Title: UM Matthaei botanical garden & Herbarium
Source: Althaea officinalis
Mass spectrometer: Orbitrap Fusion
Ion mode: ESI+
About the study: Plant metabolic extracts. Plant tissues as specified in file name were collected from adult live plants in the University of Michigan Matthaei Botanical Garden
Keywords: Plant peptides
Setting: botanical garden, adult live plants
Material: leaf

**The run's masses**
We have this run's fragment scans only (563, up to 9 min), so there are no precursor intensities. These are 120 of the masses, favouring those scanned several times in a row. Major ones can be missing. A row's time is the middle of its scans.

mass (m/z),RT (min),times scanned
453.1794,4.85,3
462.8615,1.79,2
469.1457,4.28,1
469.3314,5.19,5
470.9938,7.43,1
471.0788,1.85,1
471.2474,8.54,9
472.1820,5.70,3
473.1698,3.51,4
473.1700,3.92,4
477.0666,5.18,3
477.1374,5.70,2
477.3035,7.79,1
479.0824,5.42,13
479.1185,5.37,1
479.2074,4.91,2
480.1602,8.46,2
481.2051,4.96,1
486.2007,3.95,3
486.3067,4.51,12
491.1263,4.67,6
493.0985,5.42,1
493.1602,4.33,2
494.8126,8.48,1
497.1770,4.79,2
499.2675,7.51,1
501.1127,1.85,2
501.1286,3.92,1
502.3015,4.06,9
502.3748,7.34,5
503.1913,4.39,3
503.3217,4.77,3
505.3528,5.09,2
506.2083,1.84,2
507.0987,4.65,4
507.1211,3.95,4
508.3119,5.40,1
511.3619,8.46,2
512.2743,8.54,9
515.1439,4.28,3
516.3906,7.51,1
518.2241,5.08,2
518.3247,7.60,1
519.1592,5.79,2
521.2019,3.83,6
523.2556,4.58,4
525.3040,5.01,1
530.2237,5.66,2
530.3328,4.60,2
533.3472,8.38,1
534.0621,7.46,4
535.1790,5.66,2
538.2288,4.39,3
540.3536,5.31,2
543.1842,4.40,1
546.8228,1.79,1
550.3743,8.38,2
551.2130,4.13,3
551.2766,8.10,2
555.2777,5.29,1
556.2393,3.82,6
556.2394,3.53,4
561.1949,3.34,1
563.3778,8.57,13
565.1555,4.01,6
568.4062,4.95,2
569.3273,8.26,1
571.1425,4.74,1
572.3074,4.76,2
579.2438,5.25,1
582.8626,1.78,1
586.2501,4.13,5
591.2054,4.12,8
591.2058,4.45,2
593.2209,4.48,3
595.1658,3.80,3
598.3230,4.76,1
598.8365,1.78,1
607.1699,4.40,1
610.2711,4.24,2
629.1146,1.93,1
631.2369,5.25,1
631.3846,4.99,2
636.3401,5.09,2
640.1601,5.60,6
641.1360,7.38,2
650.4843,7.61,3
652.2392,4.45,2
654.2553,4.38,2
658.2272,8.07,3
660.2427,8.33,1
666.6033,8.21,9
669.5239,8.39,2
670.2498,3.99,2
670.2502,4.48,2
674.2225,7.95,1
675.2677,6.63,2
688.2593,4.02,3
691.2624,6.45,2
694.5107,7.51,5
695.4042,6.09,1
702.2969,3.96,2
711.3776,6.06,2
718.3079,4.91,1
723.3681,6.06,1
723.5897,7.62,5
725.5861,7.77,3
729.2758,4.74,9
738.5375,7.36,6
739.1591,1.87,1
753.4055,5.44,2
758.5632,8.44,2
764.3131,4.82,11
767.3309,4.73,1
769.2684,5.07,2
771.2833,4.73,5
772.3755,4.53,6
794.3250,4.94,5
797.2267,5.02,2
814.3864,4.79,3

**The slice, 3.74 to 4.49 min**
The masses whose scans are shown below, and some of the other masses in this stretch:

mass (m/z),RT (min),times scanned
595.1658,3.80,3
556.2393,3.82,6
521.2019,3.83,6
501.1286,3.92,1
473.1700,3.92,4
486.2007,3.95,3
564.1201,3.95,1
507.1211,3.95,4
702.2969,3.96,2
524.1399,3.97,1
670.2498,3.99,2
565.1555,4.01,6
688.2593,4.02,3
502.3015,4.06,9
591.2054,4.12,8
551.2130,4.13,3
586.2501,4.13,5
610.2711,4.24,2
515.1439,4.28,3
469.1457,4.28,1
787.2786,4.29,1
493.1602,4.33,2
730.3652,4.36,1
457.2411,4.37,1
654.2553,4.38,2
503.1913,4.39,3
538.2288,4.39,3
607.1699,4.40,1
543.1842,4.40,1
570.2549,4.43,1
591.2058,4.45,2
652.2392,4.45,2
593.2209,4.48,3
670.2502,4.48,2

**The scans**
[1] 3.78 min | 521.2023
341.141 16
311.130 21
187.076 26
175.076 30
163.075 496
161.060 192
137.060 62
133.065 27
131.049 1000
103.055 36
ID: Composition C26H33O11+; not identified further.
Assigned peaks: 163.075: C10H11O2+; 161.060: C10H9O2+; 137.060: C8H9O2+; 131.049: C9H7O+

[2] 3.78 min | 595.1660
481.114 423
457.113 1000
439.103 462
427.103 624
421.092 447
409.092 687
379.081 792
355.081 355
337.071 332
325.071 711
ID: [M+H]+ of Vicenin 2 (C27H30O15); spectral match. O=c1cc(-c2ccc(O)cc2)oc2c(C3OC(CO)C(O)C(O)C3O)c(O)c(C3OC(CO)C(O)C(O)C3O)c(O)c12.
Assigned peaks: 481.114: C25H21O10+; 457.113: C23H21O10+; 427.103: C22H19O9+; 355.081: C19H15O7+; 337.071: C19H13O6+; 325.071: C18H13O6+

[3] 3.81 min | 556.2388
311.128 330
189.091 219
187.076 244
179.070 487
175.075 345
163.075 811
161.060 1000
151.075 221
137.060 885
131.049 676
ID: Tentatively COc1cc(C(OC2OC(CO)C(O)C(O)C2O)C(CO)Oc2ccc(C=CCO)cc2OC)ccc1O or a related isomer (C26H34O12, [M+NH4]+).
Assigned peaks: 189.091: C12H13O2+; 187.076: C12H11O2+; 179.070: C10H11O3+; 175.075: C11H11O2+; 163.075: C10H11O2+; 161.060: C10H9O2+; 151.075: C9H11O2+; 137.060: C8H9O2+; 131.049: C9H7O+

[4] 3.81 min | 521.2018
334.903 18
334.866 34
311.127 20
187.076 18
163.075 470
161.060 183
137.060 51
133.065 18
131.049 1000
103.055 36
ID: Appears at about the same time as scan 3, and the two masses fit one molecule, C26H34O12, as [M+NH4]+ there and [M+H-H2O]+ here. So this ion is probably C26H33O11+.
Assigned peaks: 163.075: C10H11O2+; 161.060: C10H9O2+; 137.060: C8H9O2+; 131.049: C9H7O+

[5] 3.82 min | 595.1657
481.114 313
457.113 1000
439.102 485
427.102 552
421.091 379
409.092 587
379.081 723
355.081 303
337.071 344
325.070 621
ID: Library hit: Vicenin 2; C27H30O15; [M+H]+; O=c1cc(-c2ccc(O)cc2)oc2c(C3OC(CO)C(O)C(O)C3O)c(O)c(C3OC(CO)C(O)C(O)C3O)c(O)c12.
Assigned peaks: 481.114: C25H21O10+; 457.113: C23H21O10+; 427.102: C22H19O9+; 355.081: C19H15O7+; 337.071: C19H13O6+; 325.070: C18H13O6+

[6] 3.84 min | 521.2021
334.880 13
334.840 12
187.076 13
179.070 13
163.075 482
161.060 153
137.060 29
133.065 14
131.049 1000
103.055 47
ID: Comes out with scan 3, and together they fit one molecule, C26H34O12, as [M+NH4]+ there and [M+H-H2O]+ here. So this ion is probably C26H33O11+.
Assigned peaks: 163.075: C10H11O2+; 161.060: C10H9O2+; 131.049: C9H7O+; 103.055: C8H7+

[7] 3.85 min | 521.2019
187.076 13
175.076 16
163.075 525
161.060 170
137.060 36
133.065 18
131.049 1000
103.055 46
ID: Elutes with scan 3, and together they fit one molecule, C26H34O12, as [M+NH4]+ there and [M+H-H2O]+ here. That would make the ion C26H33O11+.
Assigned peaks: 163.075: C10H11O2+; 161.060: C10H9O2+; 131.049: C9H7O+; 103.055: C8H7+

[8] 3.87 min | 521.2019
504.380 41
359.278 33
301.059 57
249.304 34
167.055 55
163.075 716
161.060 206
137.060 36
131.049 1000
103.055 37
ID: Comes out with scan 3, and together they fit one molecule, C26H34O12, as [M+NH4]+ there and [M+H-H2O]+ here. So this ion is probably C26H33O11+.
Assigned peaks: 167.055: C5H11O6+; 163.075: C10H11O2+; 161.060: C10H9O2+; 131.049: C9H7O+

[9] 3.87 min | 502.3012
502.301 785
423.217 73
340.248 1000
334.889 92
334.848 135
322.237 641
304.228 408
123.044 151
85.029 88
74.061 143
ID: C25H44NO9+; most likely C25H43NO9 as [M+H]+. No structure assigned.
Assigned peaks: 502.301: C25H44NO9+ (precursor); 340.248: C19H34NO4+; 322.237: C19H32NO3+; 304.228: C19H30NO2+; 123.044: C7H7O2+; 85.029: C4H5O2+; 74.061: C3H8NO+

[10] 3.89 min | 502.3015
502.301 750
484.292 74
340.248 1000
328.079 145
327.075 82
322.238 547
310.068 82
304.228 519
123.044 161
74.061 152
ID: C25H44NO9+; most likely C25H43NO9 as [M+H]+. No structure assigned. Class: Fatty Acyls.
Assigned peaks: 502.301: C25H44NO9+ (precursor); 484.292: C25H42NO8+; 340.248: C19H34NO4+; 322.238: C19H32NO3+; 304.228: C19H30NO2+; 123.044: C7H7O2+; 74.061: C3H8NO+

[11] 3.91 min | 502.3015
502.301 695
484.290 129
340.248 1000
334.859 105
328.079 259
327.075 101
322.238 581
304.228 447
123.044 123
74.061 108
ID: C25H44NO9+; most likely C25H43NO9 as [M+H]+. No structure assigned.
Assigned peaks: 502.301: C25H44NO9+ (precursor); 484.290: C25H42NO8+; 340.248: C19H34NO4+; 322.238: C19H32NO3+; 304.228: C19H30NO2+; 123.044: C7H7O2+; 74.061: C3H8NO+

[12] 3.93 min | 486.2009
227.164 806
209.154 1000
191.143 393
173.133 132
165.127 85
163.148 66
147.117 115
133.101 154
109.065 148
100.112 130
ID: C19H36NO11S+; most likely C19H32O11S as [M+NH4]+. No structure assigned.
Assigned peaks: 227.164: C13H23O3+; 209.154: C13H21O2+; 191.143: C13H19O+; 173.133: C13H17+; 165.127: C11H17O+; 163.148: C12H19+; 147.117: C11H15+; 133.101: C10H13+; 109.065: C7H9O+

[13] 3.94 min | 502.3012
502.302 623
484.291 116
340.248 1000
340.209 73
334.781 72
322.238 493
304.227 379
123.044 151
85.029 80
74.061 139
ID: C25H44NO9+; most likely C25H43NO9 as [M+H]+. No structure assigned.
Assigned peaks: 502.302: C25H44NO9+ (precursor); 484.291: C25H42NO8+; 340.248: C19H34NO4+; 322.238: C19H32NO3+; 304.227: C19H30NO2+; 123.044: C7H7O2+; 85.029: C4H5O2+; 74.061: C3H8NO+

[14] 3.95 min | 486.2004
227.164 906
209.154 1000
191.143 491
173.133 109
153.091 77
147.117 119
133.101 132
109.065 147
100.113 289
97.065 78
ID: Composition C19H36NO11S+; not identified further.
Assigned peaks: 227.164: C13H23O3+; 209.154: C13H21O2+; 191.143: C13H19O+; 173.133: C13H17+; 153.091: C9H13O2+; 147.117: C11H15+; 133.101: C10H13+; 109.065: C7H9O+; 97.065: C6H9O+

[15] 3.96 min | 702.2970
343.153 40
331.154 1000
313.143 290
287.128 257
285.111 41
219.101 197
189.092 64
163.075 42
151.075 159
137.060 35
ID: C32H48NO16+; most likely C32H44O16 as [M+NH4]+. No structure assigned. Class: 2-arylbenzofuran flavonoids.
Assigned peaks: 331.154: C19H23O5+; 313.143: C19H21O4+; 287.128: C17H19O4+; 219.101: C13H15O3+; 189.092: C12H13O2+; 163.075: C10H11O2+; 151.075: C9H11O2+

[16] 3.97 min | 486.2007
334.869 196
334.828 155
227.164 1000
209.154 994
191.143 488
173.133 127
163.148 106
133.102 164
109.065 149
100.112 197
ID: C19H36NO11S+; most likely C19H32O11S as [M+NH4]+. No structure assigned.
Assigned peaks: 227.164: C13H23O3+; 209.154: C13H21O2+; 191.143: C13H19O+; 173.133: C13H17+; 163.148: C12H19+; 133.102: C10H13+; 109.065: C7H9O+

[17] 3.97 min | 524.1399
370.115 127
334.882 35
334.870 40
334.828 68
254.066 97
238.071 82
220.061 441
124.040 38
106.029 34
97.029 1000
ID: Tentative composition C23H26NO13+.
Assigned peaks: 370.115: C16H20NO9+; 254.066: C11H12NO6+; 238.071: C11H12NO5+; 220.061: C11H10NO4+; 97.029: C5H5O2+

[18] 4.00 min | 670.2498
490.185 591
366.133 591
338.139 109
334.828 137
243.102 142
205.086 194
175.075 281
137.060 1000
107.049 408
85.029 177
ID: Neutral losses: C6H12O6 to 490.185. By mass alone: 107.049 C7H7O+, 85.029 C4H5O2+. Candidate ion formulas, none certain: C34H40NO13+, score 0.44.

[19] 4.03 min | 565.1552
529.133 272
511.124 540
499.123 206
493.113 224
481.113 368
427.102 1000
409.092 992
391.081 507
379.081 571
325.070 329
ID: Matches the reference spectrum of Isoschaftoside. Formula C26H28O14, ion [M+H]+, structure O=c1cc(-c2ccc(O)cc2)oc2c(C3OC(CO)C(O)C(O)C3O)c(O)c(C3OCC(O)C(O)C3O)c(O)c12. The spectrum does not separate it from Schaftoside (O=c1cc(-c2ccc(O)cc2)oc2c(C3OCC(O)C(O)C3O)c(O)c(C3OC(CO)C(O)C(O)C3O)c(O)c12).
Assigned peaks: 529.133: C26H25O12+; 511.124: C26H23O11+; 499.123: C25H23O11+; 493.113: C26H21O10+; 481.113: C25H21O10+; 427.102: C22H19O9+; 325.070: C18H13O6+

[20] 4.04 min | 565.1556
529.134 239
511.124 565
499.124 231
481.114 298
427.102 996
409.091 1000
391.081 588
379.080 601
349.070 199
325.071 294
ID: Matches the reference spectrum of Isoschaftoside. Formula C26H28O14, ion [M+H]+, structure c1(-c2cc(=O)c3c(O)c(C4OCC(O)C(O)C4O)c(O)c(C4OC(CO)C(O)C(O)C4O)c3o2)ccc(O)cc1. The spectrum does not separate it from Schaftoside (O=c1cc(-c2ccc(O)cc2)oc2c(C3OCC(O)C(O)C3O)c(O)c(C3OC(CO)C(O)C(O)C3O)c(O)c12).
Assigned peaks: 529.134: C26H25O12+; 511.124: C26H23O11+; 499.124: C25H23O11+; 481.114: C25H21O10+; 427.102: C22H19O9+; 325.071: C18H13O6+

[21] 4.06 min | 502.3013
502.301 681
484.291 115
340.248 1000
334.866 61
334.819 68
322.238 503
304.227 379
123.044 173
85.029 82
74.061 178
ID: C25H44NO9+; most likely C25H43NO9 as [M+H]+. No structure assigned. Class: Fatty Acyls.
Assigned peaks: 502.301: C25H44NO9+ (precursor); 484.291: C25H42NO8+; 340.248: C19H34NO4+; 322.238: C19H32NO3+; 304.227: C19H30NO2+; 123.044: C7H7O2+; 85.029: C4H5O2+; 74.061: C3H8NO+

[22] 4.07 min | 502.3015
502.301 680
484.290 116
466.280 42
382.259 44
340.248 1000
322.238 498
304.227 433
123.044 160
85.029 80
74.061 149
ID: C25H44NO9+; most likely C25H43NO9 as [M+H]+. No structure assigned.
Assigned peaks: 502.301: C25H44NO9+ (precursor); 484.290: C25H42NO8+; 466.280: C25H40NO7+; 382.259: C21H36NO5+; 340.248: C19H34NO4+; 322.238: C19H32NO3+; 304.227: C19H30NO2+; 123.044: C7H7O2+; 85.029: C4H5O2+; 74.061: C3H8NO+

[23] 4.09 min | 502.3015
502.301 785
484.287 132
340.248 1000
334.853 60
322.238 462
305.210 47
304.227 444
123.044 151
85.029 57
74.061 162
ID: C25H44NO9+; most likely C25H43NO9 as [M+H]+. No structure assigned.
Assigned peaks: 502.301: C25H44NO9+ (precursor); 340.248: C19H34NO4+; 322.238: C19H32NO3+; 304.227: C19H30NO2+; 123.044: C7H7O2+; 85.029: C4H5O2+; 74.061: C3H8NO+

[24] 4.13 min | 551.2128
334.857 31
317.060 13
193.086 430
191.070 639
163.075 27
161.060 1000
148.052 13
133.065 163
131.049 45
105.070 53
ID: Composition C27H35O12+; not identified further.
Assigned peaks: 193.086: C11H13O3+; 191.070: C11H11O3+; 161.060: C10H9O2+; 133.065: C9H9O+; 131.049: C9H7O+; 105.070: C8H9+

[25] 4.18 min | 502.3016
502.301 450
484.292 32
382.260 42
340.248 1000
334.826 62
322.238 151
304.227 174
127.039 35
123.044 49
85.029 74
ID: C25H44NO9+; most likely C25H43NO9 as [M+H]+. No structure assigned. Class: Fatty Acyls.
Assigned peaks: 502.301: C25H44NO9+ (precursor); 382.260: C21H36NO5+; 340.248: C19H34NO4+; 322.238: C19H32NO3+; 304.227: C19H30NO2+; 123.044: C7H7O2+; 85.029: C4H5O2+

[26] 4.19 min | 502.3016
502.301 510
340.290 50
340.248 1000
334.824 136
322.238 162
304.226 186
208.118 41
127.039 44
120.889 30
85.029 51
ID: C25H44NO9+; most likely C25H43NO9 as [M+H]+. No structure assigned.
Assigned peaks: 502.301: C25H44NO9+ (precursor); 340.248: C19H34NO4+; 322.238: C19H32NO3+; 304.226: C19H30NO2+; 208.118: C8H18NO5+; 127.039: C6H7O3+; 85.029: C4H5O2+

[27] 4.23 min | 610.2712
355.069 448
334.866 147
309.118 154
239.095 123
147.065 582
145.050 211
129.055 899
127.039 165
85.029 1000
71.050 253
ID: C26H44NO15+; most likely C26H40O15 as [M+NH4]+. No structure assigned.
Assigned peaks: 309.118: C12H21O9+; 239.095: C15H13NO2+•; 147.065: C6H11O4+; 145.050: C6H9O4+; 129.055: C6H9O3+; 127.039: C6H7O3+; 85.029: C4H5O2+; 71.050: C4H7O+

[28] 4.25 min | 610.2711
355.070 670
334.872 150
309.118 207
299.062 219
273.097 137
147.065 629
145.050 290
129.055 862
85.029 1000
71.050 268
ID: C26H44NO15+; most likely C26H40O15 as [M+NH4]+. No structure assigned.
Assigned peaks: 309.118: C12H21O9+; 299.062: C9H15O11+; 273.097: C12H17O7+; 147.065: C6H11O4+; 145.050: C6H9O4+; 129.055: C6H9O3+; 85.029: C4H5O2+; 71.050: C4H7O+

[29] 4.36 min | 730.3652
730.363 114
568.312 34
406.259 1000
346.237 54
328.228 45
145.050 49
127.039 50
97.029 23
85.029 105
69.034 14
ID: Tentative composition C35H56NO15+.
Assigned peaks: 730.363: C35H56NO15+ (precursor); 406.259: C23H36NO5+; 346.237: C21H32NO3+; 328.228: C21H30NO2+; 145.050: C6H9O4+; 127.039: C6H7O3+; 85.029: C4H5O2+

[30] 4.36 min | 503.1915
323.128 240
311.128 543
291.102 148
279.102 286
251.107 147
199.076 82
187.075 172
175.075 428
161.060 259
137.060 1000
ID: Composition C26H31O10+; not identified further.
Assigned peaks: 323.128: C20H19O4+; 311.128: C19H19O4+; 291.102: C19H15O3+; 279.102: C18H15O3+; 251.107: C17H15O2+; 199.076: C13H11O2+; 187.075: C12H11O2+; 175.075: C11H11O2+; 161.060: C10H9O2+; 137.060: C8H9O2+

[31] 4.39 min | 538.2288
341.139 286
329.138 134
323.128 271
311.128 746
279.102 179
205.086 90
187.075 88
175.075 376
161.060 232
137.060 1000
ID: C26H32O11, [M+NH4]+: Dehydrodiconiferyl alcohol 4-O-beta-D-glucopyranoside or an isomer (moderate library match). COc1cc(C2Oc3c(OC)cc(C=CCO)cc3C2CO)ccc1OC1OC(CO)C(O)C(O)C1O.
Assigned peaks: 341.139: C20H21O5+; 329.138: C19H21O5+; 311.128: C19H19O4+; 279.102: C18H15O3+; 205.086: C12H13O3+; 187.075: C12H11O2+; 175.075: C11H11O2+; 161.060: C10H9O2+; 137.060: C8H9O2+

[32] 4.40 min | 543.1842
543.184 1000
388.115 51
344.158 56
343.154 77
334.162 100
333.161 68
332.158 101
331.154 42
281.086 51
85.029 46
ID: Comes out with scan 31, and together they fit one molecule, C26H32O11, as [M+NH4]+ there and [M+Na]+ here. So this ion is probably C26H32NaO11+.
Assigned peaks: 543.184: C26H32NaO11+ (precursor); 343.154: C20H23O5+; 331.154: C19H23O5+; 281.086: C10H17O9+; 85.029: C4H5O2+

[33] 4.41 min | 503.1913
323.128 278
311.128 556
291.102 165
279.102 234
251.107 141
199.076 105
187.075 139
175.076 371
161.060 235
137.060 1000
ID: Comes out with scan 31, and the two masses fit one molecule, C26H32O11, as [M+NH4]+ there and [M+H-H2O]+ here. That would make the ion C26H31O10+.
Assigned peaks: 323.128: C20H19O4+; 311.128: C19H19O4+; 291.102: C19H15O3+; 279.102: C18H15O3+; 251.107: C17H15O2+; 199.076: C13H11O2+; 187.075: C12H11O2+; 175.076: C11H11O2+; 161.060: C10H9O2+; 137.060: C8H9O2+

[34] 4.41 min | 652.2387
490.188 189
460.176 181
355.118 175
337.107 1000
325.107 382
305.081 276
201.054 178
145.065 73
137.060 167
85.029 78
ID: Tentative composition C34H38NO12+.
Assigned peaks: 490.188: C28H28NO7+; 460.176: C27H26NO6+; 355.118: C20H19O6+; 337.107: C20H17O5+; 325.107: C19H17O5+; 305.081: C19H13O4+; 201.054: C12H9O3+; 145.065: C10H9O+; 137.060: C8H9O2+; 85.029: C4H5O2+

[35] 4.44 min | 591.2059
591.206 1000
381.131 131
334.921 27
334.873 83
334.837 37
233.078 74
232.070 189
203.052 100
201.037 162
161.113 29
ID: C27H36NaO13+; most likely C27H36O13 as [M+Na]+. No structure assigned.
Assigned peaks: 591.206: C27H36NaO13+ (precursor); 381.131: C20H22NaO6+; 233.078: C11H14NaO4+; 232.070: C11H13NaO4+•; 203.052: C6H12NaO6+; 201.037: C6H10NaO6+
Possible structures for C27H36O13 [M+Na]+ (probability): 0.46 Guaiacylglycerol beta-sinapyl ether 7-O-glucoside, COc1cc(C(OC2OC(CO)C(O)C(O)C2O)C(CO)Oc2c(OC)cc(C=CCO)cc2OC)ccc1O; 0.13 COc1cc(C=CCO)ccc1OC(CO)C(OC1OC(CO)C(O)C(O)C1O)c1cc(OC)c(O)c(OC)c1; 0.06 Citrusin B, COc1cc(C(O)C(CO)Oc2c(OC)cc(C=CCO)cc2OC)ccc1OC1OC(CO)C(O)C(O)C1O; 0.35 none of these

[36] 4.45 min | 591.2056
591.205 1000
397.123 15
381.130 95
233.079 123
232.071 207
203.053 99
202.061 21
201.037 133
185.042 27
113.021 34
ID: C27H36NaO13+; most likely C27H36O13 as [M+Na]+. No structure assigned.
Assigned peaks: 591.205: C27H36NaO13+ (precursor); 381.130: C20H22NaO6+; 233.079: C11H14NaO4+; 232.071: C11H13NaO4+•; 203.053: C6H12NaO6+; 202.061: C10H11NaO3+•; 201.037: C6H10NaO6+; 185.042: C6H10NaO5+; 113.021: C3H6NaO3+
Possible structures for C27H36O13 [M+Na]+ (probability): 0.46 Guaiacylglycerol beta-sinapyl ether 7-O-glucoside, COc1cc(C(OC2OC(CO)C(O)C(O)C2O)C(CO)Oc2c(OC)cc(C=CCO)cc2OC)ccc1O; 0.13 COc1cc(C=CCO)ccc1OC(CO)C(OC1OC(CO)C(O)C(O)C1O)c1cc(OC)c(O)c(OC)c1; 0.06 Citrusin B, COc1cc(C(O)C(CO)Oc2c(OC)cc(C=CCO)cc2OC)ccc1OC1OC(CO)C(O)C(O)C1O; 0.35 none of these

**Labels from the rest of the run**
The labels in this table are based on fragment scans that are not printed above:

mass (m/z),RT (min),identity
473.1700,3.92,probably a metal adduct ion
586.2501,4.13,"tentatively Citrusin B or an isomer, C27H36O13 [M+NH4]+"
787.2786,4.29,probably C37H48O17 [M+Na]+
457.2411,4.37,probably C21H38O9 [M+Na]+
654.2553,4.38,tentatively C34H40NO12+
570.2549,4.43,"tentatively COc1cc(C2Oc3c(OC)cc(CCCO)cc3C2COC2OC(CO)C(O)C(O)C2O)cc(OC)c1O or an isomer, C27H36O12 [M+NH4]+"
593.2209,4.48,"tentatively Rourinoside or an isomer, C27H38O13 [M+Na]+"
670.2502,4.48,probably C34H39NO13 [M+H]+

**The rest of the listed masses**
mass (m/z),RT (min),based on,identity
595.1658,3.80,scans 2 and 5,"putatively Vicenin 2, C27H30O15 [M+H]+"
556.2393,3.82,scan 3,"tentatively COc1cc(C(OC2OC(CO)C(O)C(O)C2O)C(CO)Oc2ccc(C=CCO)cc2OC)ccc1O or an isomer, C26H34O12 [M+NH4]+"
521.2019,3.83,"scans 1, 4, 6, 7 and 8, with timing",probably [M+H-H2O]+ of the molecule that gives 556.2393 (C26H34O12)
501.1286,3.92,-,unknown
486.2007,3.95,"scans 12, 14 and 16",probably C19H32O11S [M+NH4]+
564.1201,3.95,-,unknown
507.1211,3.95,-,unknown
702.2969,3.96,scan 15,probably C32H44O16 [M+NH4]+
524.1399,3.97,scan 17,tentatively C23H26NO13+
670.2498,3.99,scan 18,unknown
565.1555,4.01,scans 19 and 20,"putatively Isoschaftoside or an isomer, C26H28O14 [M+H]+"
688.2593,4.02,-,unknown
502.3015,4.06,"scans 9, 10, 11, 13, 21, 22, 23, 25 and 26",probably C25H43NO9 [M+H]+
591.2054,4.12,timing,probably [M+Na]+ of the molecule that gives 586.2501 (tentatively Citrusin B or an isomer)
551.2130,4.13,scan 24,C27H35O12+
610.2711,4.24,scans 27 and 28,probably C26H40O15 [M+NH4]+
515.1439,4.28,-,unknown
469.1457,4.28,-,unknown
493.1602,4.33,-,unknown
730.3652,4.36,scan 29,tentatively C35H56NO15+
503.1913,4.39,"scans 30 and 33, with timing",probably [M+H-H2O]+ of the molecule that gives 538.2288 (C26H32O11)
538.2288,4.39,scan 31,"tentatively Dehydrodiconiferyl alcohol 4-O-beta-D-glucopyranoside or an isomer, C26H32O11 [M+NH4]+"
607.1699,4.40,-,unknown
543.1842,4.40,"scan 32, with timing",probably [M+Na]+ of the molecule that gives 538.2288 (C26H32O11)
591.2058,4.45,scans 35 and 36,probably C27H36O13 [M+Na]+
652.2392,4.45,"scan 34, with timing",probably [M+H-H2O]+ of the molecule that gives 670.2502 (C34H39NO13)

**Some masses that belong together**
- At 3.82 min, 2 masses probably come from one molecule, tentatively COc1cc(C(OC2OC(CO)C(O)C(O)C2O)C(CO)Oc2ccc(C=CCO)cc2OC)ccc1O or an isomer (C26H34O12): 556.2393 [M+NH4]+ and 521.2019 [M+H-H2O]+.
- At 4.13 min, 2 masses probably come from one molecule, tentatively Citrusin B or an isomer (C27H36O13): 586.2501 [M+NH4]+ and 591.2054 [M+Na]+.
- At 4.39 min, 3 masses probably come from one molecule, tentatively Dehydrodiconiferyl alcohol 4-O-beta-D-glucopyranoside or an isomer (C26H32O11): 538.2288 [M+NH4]+, 543.1842 [M+Na]+ and 503.1913 [M+H-H2O]+.
- At 4.48 min, 2 masses probably come from one molecule, C34H39NO13: 670.2502 [M+H]+ and 652.2392 [M+H-H2O]+.